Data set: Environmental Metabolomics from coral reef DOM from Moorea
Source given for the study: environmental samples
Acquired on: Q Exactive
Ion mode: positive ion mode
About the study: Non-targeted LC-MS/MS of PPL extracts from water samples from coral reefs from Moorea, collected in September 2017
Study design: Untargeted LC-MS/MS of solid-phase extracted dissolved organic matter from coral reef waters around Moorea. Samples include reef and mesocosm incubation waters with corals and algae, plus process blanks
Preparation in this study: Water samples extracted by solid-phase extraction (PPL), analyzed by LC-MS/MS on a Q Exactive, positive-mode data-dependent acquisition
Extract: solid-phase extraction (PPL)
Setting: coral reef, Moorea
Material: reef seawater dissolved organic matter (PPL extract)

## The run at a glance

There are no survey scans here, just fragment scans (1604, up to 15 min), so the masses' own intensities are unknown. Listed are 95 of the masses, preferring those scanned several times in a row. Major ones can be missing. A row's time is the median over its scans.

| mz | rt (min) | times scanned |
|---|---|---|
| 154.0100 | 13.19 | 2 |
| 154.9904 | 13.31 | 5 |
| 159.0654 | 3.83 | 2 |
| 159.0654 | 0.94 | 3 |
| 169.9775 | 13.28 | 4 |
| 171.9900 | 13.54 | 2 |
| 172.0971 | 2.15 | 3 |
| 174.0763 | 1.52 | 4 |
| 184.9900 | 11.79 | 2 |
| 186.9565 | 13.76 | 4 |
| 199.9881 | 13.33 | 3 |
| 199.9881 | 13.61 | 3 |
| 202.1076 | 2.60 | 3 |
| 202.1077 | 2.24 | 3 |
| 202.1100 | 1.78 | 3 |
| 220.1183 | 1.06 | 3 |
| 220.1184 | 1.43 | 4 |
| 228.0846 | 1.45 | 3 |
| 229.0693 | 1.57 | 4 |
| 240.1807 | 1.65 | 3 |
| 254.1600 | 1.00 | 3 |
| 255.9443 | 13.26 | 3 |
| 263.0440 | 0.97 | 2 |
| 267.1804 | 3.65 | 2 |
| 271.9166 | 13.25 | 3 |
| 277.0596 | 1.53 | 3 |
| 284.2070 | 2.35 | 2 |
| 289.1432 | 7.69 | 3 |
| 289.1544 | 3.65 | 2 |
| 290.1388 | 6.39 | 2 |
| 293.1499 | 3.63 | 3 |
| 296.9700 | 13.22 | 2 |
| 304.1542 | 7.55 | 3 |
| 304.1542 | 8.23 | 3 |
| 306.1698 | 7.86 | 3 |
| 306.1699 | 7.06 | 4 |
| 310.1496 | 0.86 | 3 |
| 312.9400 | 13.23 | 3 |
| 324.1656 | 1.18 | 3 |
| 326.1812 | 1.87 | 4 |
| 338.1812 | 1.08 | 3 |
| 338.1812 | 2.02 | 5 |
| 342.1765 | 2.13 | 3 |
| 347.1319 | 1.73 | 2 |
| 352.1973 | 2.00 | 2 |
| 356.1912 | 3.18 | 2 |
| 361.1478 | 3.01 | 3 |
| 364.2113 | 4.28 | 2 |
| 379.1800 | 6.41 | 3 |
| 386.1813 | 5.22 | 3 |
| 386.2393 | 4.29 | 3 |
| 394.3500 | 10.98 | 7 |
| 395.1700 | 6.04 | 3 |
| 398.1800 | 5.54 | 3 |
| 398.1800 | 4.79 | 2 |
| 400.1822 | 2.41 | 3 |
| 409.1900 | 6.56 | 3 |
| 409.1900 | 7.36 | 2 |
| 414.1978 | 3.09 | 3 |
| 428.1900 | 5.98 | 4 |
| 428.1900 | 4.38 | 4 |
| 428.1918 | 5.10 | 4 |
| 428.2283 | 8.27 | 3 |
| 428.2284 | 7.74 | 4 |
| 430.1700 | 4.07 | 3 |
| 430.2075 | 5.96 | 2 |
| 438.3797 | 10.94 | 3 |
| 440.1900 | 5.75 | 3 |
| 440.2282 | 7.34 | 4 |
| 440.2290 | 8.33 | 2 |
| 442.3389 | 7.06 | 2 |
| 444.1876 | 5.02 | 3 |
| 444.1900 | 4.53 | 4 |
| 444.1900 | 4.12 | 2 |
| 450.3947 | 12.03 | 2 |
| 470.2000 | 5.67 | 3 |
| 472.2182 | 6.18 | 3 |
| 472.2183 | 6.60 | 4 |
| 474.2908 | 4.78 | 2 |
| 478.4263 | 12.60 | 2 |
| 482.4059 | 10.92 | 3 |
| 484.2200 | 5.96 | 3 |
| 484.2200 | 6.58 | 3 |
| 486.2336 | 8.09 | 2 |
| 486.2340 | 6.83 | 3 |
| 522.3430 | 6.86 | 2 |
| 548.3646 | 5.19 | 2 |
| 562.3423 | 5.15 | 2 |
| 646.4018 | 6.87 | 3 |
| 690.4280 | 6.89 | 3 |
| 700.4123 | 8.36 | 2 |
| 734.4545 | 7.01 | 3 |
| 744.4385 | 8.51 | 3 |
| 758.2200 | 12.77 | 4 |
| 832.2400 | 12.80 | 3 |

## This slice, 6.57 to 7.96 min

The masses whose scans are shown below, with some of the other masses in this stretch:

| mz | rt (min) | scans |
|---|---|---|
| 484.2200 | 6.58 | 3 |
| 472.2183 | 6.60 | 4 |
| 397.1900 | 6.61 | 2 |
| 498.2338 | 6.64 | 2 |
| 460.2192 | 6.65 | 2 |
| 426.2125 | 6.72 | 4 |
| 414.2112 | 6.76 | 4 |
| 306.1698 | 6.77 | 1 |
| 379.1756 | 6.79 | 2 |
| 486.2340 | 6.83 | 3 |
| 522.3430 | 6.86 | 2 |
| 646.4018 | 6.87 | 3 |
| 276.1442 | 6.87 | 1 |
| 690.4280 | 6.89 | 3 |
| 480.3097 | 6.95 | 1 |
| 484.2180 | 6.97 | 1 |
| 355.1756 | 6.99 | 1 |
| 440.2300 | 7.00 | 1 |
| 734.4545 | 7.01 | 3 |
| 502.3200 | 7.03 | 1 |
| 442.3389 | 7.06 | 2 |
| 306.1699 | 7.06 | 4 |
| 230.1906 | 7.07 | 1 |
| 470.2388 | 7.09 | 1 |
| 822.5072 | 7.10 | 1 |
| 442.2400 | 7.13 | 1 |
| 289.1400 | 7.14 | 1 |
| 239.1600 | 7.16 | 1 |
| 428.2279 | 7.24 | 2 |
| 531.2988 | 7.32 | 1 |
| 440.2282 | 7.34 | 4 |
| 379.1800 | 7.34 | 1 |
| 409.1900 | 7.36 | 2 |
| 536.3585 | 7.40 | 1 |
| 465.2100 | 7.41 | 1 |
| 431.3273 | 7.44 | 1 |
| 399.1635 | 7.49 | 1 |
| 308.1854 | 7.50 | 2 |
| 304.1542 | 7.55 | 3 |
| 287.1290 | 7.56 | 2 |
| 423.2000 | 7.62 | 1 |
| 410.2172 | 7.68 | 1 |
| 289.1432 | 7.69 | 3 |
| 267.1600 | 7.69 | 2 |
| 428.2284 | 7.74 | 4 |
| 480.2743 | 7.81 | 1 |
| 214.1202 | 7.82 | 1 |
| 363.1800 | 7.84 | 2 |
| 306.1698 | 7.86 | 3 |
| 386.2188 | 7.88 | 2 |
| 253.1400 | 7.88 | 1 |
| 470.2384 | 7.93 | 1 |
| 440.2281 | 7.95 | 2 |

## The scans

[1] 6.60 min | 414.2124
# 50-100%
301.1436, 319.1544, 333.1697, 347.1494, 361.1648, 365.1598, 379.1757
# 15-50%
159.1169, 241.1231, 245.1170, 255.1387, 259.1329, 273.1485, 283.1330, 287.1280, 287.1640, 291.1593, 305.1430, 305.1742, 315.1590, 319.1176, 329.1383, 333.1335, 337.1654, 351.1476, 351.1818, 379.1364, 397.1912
Ion C20H32NO8+, likely [M+NH4]+ of C20H28O8; structure open.
Peak formulas, by exact mass:
- 159.1169 C12H15+
- 255.1387 C17H19O2+
- 273.1485 C17H21O3+
- 283.1330 C18H19O3+
- 287.1280 C17H19O4+
- 287.1640 C18H23O3+
- 291.1593 C17H23O4+
- 301.1436 C18H21O4+
- 305.1742 C18H25O4+
- 315.1590 C19H23O4+
- 319.1176 C17H19O6+
- 319.1544 C18H23O5+
- 329.1383 C19H21O5+
- 333.1335 C18H21O6+
- 333.1697 C19H25O5+
- 337.1654 C18H25O6+ (C2H7NO2 lost)
- 347.1494 C19H23O6+
- 361.1648 C20H25O6+ (2 H2O + NH3 lost)
- 365.1598 C19H25O7+
- 379.1757 C20H27O7+ (H2O + NH3 lost)

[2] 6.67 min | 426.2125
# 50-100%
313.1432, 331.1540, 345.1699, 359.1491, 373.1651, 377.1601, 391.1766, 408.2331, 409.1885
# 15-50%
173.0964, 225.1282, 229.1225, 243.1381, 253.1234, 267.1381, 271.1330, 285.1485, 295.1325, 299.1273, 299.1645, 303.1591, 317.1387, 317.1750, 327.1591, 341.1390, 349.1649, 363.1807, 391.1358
Ion C21H32NO8+, likely [M+NH4]+ of C21H28O8; structure open.
Peak formulas, by exact mass:
- 173.0964 C12H13O+
- 225.1282 C16H17O+
- 229.1225 C15H17O2+
- 243.1381 C16H19O2+
- 267.1381 C18H19O2+
- 285.1485 C18H21O3+
- 295.1325 C19H19O3+
- 299.1273 C18H19O4+
- 299.1645 C19H23O3+
- 303.1591 C18H23O4+
- 313.1432 C19H21O4+
- 317.1387 C18H21O5+
- 317.1750 C19H25O4+
- 327.1591 C20H23O4+
- 331.1540 C19H23O5+
- 341.1390 C20H21O5+
- 345.1699 C20H25O5+
- 349.1649 C19H25O6+ (C2H7NO2 lost)
- 359.1491 C20H23O6+
- 363.1807 C20H27O6+ (CH5NO2 lost)
- 373.1651 C21H25O6+ (2 H2O + NH3 lost)
- 377.1601 C20H25O7+
- 391.1766 C21H27O7+ (H2O + NH3 lost)

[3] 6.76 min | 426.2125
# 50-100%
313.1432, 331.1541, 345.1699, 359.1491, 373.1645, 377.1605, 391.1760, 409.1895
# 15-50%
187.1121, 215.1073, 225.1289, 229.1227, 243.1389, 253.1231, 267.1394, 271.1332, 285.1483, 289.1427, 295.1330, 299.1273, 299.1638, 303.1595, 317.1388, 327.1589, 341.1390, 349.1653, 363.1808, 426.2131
Ion C21H32NO8+, likely [M+NH4]+ of C21H28O8; structure open.
Peak formulas, by exact mass:
- 187.1121 C13H15O+
- 215.1073 C14H15O2+
- 229.1227 C15H17O2+
- 243.1389 C16H19O2+
- 285.1483 C18H21O3+
- 295.1330 C19H19O3+
- 299.1273 C18H19O4+
- 299.1638 C19H23O3+
- 303.1595 C18H23O4+
- 313.1432 C19H21O4+
- 317.1388 C18H21O5+
- 327.1589 C20H23O4+
- 331.1541 C19H23O5+
- 341.1390 C20H21O5+
- 345.1699 C20H25O5+
- 349.1653 C19H25O6+ (C2H7NO2 lost)
- 359.1491 C20H23O6+
- 363.1808 C20H27O6+ (CH5NO2 lost)
- 373.1645 C21H25O6+ (2 H2O + NH3 lost)
- 377.1605 C20H25O7+
- 391.1760 C21H27O7+ (H2O + NH3 lost)
- 426.2131 precursor

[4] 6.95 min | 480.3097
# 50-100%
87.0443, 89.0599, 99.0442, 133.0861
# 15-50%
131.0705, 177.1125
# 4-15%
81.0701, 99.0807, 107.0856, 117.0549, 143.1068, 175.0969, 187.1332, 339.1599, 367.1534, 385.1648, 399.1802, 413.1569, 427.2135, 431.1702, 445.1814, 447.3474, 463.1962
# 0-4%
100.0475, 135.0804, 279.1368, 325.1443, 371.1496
Small ions: 133.0861 C6H13O3+, 131.0705 C6H11O3+, 117.0549 C5H9O3+, 99.0807 C6H11O+, 99.0442 C5H7O2+, 89.0599 C4H9O2+, 87.0443 C4H7O2+, 81.0701 C6H9+. Formula candidates: C23H47NO7P+ 0.14. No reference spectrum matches.

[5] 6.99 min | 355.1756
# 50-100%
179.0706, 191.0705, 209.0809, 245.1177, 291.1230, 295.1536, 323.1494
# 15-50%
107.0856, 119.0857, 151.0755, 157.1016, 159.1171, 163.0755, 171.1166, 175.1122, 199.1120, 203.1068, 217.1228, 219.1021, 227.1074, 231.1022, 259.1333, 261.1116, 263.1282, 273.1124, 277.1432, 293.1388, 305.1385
Ion C18H27O7+, likely [M+H]+ of C18H26O7; structure open.
Peak formulas, by exact mass:
- 107.0856 C8H11+
- 119.0857 C9H11+
- 151.0755 C9H11O2+
- 157.1016 C12H13+
- 159.1171 C12H15+
- 163.0755 C10H11O2+
- 171.1166 C13H15+
- 175.1122 C12H15O+
- 179.0706 C10H11O3+
- 191.0705 C11H11O3+
- 203.1068 C13H15O2+
- 209.0809 C11H13O4+
- 217.1228 C14H17O2+
- 219.1021 C13H15O3+
- 227.1074 C15H15O2+
- 245.1177 C15H17O3+
- 259.1333 C16H19O3+
- 261.1116 C15H17O4+
- 263.1282 C15H19O4+ (C3H8O3 lost)
- 273.1124 C16H17O4+
- 277.1432 C16H21O4+ (C2H6O3 lost)
- 291.1230 C16H19O5+
- 293.1388 C16H21O5+ (C2H6O2 lost)
- 295.1536 C16H23O5+ (C2H4O2 lost)
- 305.1385 C17H21O5+
- 323.1494 C17H23O6+ (CH4O lost)

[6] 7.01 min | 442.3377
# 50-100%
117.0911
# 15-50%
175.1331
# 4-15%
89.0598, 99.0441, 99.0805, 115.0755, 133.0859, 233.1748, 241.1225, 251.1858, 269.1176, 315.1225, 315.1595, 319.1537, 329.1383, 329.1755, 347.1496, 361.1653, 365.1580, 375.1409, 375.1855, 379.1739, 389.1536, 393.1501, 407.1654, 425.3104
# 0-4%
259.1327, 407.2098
[M+NH4]+ of C21H44O8; best candidate, uncertain: PPG (7), CC(O)COC(C)COC(C)COC(C)COC(C)COC(C)COC(C)CO. Likely class: Organooxygen compounds.
Structure candidates for C21H44O8 [M+NH4]+, most likely first:
- PPG (7), CC(O)COC(C)COC(C)COC(C)COC(C)COC(C)COC(C)CO 69%
- CC(O)COCC(C)OCC(C)OCC(C)OCC(C)OCC(C)OCC(C)O 4%
- other 27%
Peak formulas, by exact mass:
- 89.0598 C4H9O2+
- 99.0441 C5H7O2+
- 99.0805 C6H11O+
- 115.0755 C6H11O2+
- 117.0911 C6H13O2+
- 133.0859 C6H13O3+
- 175.1331 C9H19O3+
- 233.1748 C12H25O4+
- 251.1858 C12H27O5+
- 425.3104 C21H45O8+ (NH3 lost)

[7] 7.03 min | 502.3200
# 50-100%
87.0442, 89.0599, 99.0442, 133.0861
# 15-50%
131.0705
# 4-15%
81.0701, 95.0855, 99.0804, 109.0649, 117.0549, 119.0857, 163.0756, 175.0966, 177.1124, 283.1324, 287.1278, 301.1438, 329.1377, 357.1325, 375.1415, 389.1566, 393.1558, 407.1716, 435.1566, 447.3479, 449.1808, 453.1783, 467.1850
Formula candidates: C26H48NO6S+ 0.68. If C26H48NO6S+: fragments: 175.0966 C8H15O4+, 163.0756 C10H11O2+, 131.0705 C6H11O3+, 119.0857 C9H11+, 117.0549 C5H9O3+, 109.0649 C7H9O+, 99.0804 C6H11O+, 99.0442 C5H7O2+, 95.0855 C7H11+, 87.0442 C4H7O2+, 81.0701 C6H9+. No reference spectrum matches.

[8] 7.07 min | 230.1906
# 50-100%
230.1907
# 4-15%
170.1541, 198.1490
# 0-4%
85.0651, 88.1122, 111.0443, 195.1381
No formula scored well. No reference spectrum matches.

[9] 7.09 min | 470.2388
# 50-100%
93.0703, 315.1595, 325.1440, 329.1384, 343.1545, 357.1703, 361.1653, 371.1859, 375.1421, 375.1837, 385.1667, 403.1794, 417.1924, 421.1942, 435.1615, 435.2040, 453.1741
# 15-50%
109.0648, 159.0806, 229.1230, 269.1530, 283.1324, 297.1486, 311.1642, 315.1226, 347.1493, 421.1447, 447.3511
Ion C23H36NO9+, likely [M+NH4]+ of C23H32O9; structure open.
Peak formulas, by exact mass:
- 93.0703 C7H9+
- 109.0648 C7H9O+
- 159.0806 C11H11O+
- 229.1230 C15H17O2+
- 311.1642 C20H23O3+
- 325.1440 C20H21O4+
- 343.1545 C20H23O5+
- 357.1703 C21H25O5+
- 361.1653 C20H25O6+
- 371.1859 C22H27O5+
- 417.1924 C23H29O7+ (2 H2O + NH3 lost)

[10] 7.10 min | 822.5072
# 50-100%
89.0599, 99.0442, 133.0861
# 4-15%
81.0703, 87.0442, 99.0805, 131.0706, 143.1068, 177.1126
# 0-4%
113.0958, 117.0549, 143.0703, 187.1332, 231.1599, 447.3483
Ion C37H76NO18+, likely [M+NH4]+ of C37H72O18; structure open.
Peak formulas, by exact mass:
- 81.0703 C6H9+
- 87.0442 C4H7O2+
- 89.0599 C4H9O2+
- 99.0442 C5H7O2+
- 99.0805 C6H11O+
- 131.0706 C6H11O3+
- 133.0861 C6H13O3+
- 143.1068 C8H15O2+
- 177.1126 C8H17O4+

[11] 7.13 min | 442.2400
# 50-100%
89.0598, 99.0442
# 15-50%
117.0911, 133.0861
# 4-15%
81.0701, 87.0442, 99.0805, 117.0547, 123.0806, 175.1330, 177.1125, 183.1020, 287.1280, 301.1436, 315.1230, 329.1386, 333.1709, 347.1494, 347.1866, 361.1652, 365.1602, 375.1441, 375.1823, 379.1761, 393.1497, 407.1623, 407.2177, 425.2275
Small ions: 133.0861 C6H13O3+, 123.0806 C8H11O+, 117.0911 C6H13O2+, 99.0805 C6H11O+, 99.0442 C5H7O2+, 89.0598 C4H9O2+, 87.0442 C4H7O2+, 81.0701 C6H9+. No formula scored well. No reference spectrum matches.

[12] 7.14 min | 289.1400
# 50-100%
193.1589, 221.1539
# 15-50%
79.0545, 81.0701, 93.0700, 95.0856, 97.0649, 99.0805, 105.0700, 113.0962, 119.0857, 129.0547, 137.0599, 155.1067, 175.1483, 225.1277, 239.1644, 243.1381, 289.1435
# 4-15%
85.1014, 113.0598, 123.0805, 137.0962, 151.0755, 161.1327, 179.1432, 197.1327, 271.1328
Small ions: 161.1327 C12H17+, 155.1067 C9H15O2+, 151.0755 C9H11O2+, 137.0962 C9H13O+, 137.0599 C8H9O2+, 129.0547 C6H9O3+, 123.0805 C8H11O+, 119.0857 C9H11+, 113.0962 C7H13O+, 113.0598 C6H9O2+, 105.0700 C8H9+, 99.0805 C6H11O+, 97.0649 C6H9O+, 95.0856 C7H11+, 93.0700 C7H9+, 85.1014 C6H13+, 81.0701 C6H9+, 79.0545 C6H7+. No formula scored well. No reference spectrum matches.

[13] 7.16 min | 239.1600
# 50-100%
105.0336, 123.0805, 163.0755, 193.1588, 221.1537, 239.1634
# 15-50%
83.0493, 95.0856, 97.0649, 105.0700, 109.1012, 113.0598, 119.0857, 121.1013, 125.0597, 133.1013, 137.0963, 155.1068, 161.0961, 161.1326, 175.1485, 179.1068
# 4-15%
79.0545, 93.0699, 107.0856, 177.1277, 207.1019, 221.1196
No formula scored well. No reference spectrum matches.

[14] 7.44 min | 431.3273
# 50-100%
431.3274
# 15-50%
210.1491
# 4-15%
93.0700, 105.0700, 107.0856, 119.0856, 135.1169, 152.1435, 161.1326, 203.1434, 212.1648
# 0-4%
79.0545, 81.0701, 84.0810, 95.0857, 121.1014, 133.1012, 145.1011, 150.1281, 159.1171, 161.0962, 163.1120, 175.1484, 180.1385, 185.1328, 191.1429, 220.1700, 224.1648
Ion C26H43N2O3+, likely [M+H]+ of C26H42N2O3; structure open.
Peak formulas, by exact mass:
- 79.0545 C6H7+
- 81.0701 C6H9+
- 84.0810 C5H10N+
- 93.0700 C7H9+
- 95.0857 C7H11+
- 105.0700 C8H9+
- 107.0856 C8H11+
- 119.0856 C9H11+
- 121.1014 C9H13+
- 133.1012 C10H13+
- 135.1169 C10H15+
- 145.1011 C11H13+
- 150.1281 C10H16N+
- 152.1435 C10H18N+
- 159.1171 C12H15+
- 161.0962 C11H13O+
- 161.1326 C12H17+
- 163.1120 C11H15O+
- 175.1484 C13H19+
- 180.1385 C11H18NO+
- 185.1328 C14H17+
- 191.1429 C13H19O+
- 203.1434 C14H19O+
- 210.1491 C12H20NO2+
- 212.1648 C12H22NO2+
- 220.1700 C14H22NO+
- 224.1648 C13H22NO2+
- 431.3274 precursor

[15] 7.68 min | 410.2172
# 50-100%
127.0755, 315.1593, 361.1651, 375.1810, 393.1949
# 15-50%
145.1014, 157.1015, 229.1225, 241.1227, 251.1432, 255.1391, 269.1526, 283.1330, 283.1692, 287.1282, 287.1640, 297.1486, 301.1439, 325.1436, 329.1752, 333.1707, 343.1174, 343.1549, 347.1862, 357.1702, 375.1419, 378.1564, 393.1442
Ion C21H32NO7+, likely [M+NH4]+ of C21H28O7; structure open.
Peak formulas, by exact mass:
- 127.0755 C7H11O2+
- 145.1014 C11H13+
- 157.1015 C12H13+
- 229.1225 C15H17O2+
- 251.1432 C18H19O+
- 283.1330 C18H19O3+
- 283.1692 C19H23O2+
- 287.1640 C18H23O3+
- 297.1486 C19H21O3+
- 301.1439 C18H21O4+
- 315.1593 C19H23O4+
- 325.1436 C20H21O4+
- 329.1752 C20H25O4+
- 333.1707 C19H25O5+ (C2H7NO2 lost)
- 343.1549 C20H23O5+
- 347.1862 C20H27O5+ (CH5NO2 lost)
- 357.1702 C21H25O5+ (2 H2O + NH3 lost)
- 361.1651 C20H25O6+
- 375.1810 C21H27O6+ (H2O + NH3 lost)

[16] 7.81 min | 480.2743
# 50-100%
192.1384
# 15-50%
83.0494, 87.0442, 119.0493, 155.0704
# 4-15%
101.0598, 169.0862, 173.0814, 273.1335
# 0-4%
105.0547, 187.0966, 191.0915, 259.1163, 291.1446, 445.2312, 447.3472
Small ions: 173.0814 C8H13O4+, 169.0862 C9H13O3+, 155.0704 C8H11O3+, 101.0598 C5H9O2+, 87.0442 C4H7O2+, 83.0494 C5H7O+. Formula candidates: C29H38NO5+ 0.26. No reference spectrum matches.

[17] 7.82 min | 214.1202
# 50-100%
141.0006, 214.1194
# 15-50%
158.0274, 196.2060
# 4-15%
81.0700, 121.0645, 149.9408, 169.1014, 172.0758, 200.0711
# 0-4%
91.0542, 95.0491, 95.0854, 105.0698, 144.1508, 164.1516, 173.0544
Ion formula probably C12H17NNaO+. This ion alone may not settle the call.

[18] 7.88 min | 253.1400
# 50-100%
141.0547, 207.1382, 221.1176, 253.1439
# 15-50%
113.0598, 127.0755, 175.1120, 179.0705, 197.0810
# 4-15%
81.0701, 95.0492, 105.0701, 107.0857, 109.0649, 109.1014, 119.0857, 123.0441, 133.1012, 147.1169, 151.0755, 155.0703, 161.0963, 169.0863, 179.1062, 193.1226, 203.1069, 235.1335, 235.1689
Small ions: 127.0755 C7H11O2+, 113.0598 C6H9O2+, 81.0701 C6H9+. No formula scored well. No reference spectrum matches.

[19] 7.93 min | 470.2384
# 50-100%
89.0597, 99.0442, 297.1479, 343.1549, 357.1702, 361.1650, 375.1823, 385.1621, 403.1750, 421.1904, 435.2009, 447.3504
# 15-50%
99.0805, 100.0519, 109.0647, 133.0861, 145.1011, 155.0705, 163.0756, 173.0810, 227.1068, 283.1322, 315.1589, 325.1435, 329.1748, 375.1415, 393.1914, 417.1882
Ion C23H36NO9+, likely [M+NH4]+ of C23H32O9; structure open.
Peak formulas, by exact mass:
- 89.0597 C4H9O2+
- 99.0442 C5H7O2+
- 99.0805 C6H11O+
- 109.0647 C7H9O+
- 133.0861 C6H13O3+
- 145.1011 C11H13+
- 155.0705 C8H11O3+
- 163.0756 C10H11O2+
- 173.0810 C8H13O4+
- 227.1068 C15H15O2+
- 325.1435 C20H21O4+
- 329.1748 C20H25O4+
- 343.1549 C20H23O5+
- 357.1702 C21H25O5+
- 361.1650 C20H25O6+
- 393.1914 C21H29O7+ (C2H7NO2 lost)
- 403.1750 C22H27O7+
- 435.2009 C23H31O8+ (H2O + NH3 lost)

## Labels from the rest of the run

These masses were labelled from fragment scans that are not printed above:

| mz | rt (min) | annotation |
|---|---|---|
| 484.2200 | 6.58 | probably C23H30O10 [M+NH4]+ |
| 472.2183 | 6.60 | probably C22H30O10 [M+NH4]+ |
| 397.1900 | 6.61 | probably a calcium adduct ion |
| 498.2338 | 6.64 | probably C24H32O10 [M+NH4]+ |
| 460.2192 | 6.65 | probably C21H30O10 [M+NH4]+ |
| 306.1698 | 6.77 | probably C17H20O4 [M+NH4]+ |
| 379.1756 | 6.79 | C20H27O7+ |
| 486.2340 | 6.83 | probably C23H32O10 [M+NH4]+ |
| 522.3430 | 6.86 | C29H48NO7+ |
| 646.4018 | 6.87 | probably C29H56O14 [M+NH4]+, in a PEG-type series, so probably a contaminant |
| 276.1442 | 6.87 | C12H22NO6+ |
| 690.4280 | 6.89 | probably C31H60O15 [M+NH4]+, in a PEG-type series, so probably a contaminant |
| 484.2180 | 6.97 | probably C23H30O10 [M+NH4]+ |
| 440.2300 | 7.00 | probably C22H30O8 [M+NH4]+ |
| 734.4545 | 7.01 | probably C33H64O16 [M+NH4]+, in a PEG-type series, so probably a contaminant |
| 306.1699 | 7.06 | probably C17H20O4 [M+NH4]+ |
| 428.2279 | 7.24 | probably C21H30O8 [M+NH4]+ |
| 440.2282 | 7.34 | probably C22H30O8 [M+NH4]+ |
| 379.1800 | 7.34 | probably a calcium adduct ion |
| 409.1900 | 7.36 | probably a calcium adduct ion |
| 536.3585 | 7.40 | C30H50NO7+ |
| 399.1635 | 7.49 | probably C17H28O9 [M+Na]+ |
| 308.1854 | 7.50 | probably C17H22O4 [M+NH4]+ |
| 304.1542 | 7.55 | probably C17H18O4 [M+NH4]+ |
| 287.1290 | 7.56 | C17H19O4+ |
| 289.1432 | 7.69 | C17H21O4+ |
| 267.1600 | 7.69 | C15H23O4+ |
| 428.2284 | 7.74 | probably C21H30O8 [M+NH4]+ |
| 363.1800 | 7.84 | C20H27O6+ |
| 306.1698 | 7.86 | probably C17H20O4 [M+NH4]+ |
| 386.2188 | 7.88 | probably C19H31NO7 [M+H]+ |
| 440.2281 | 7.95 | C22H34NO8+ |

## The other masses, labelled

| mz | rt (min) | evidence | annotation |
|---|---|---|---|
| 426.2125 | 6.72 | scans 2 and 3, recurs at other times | probably C21H28O8 [M+NH4]+ (perhaps background, or a peak's tail) |
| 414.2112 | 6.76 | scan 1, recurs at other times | probably C20H28O8 [M+NH4]+ (perhaps background, or a peak's tail) |
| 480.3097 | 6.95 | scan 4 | no label |
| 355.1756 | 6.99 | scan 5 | probably C18H26O7 [M+H]+ |
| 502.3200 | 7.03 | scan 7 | no label |
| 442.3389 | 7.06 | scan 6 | tentatively PPG (7), C21H44O8 [M+NH4]+, usually a lab contaminant |
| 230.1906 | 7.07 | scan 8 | no label |
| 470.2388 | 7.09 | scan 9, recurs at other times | probably C23H32O9 [M+NH4]+ (perhaps background, or a peak's tail) |
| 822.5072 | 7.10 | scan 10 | probably C37H72O18 [M+NH4]+, in a PEG-type series, so probably a contaminant |
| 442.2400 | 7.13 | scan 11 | no label |
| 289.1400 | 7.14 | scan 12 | no label |
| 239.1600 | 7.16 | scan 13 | no label |
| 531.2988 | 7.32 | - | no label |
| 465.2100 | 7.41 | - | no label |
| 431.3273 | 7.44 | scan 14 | probably C26H42N2O3 [M+H]+ |
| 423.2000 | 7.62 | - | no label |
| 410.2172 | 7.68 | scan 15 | probably C21H28O7 [M+NH4]+ |
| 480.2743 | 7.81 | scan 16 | no label |
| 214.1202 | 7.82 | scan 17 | tentatively C12H17NNaO+ |
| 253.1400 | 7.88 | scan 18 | no label |
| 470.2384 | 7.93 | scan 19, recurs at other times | probably C23H32O9 [M+NH4]+ (perhaps background, or a peak's tail) |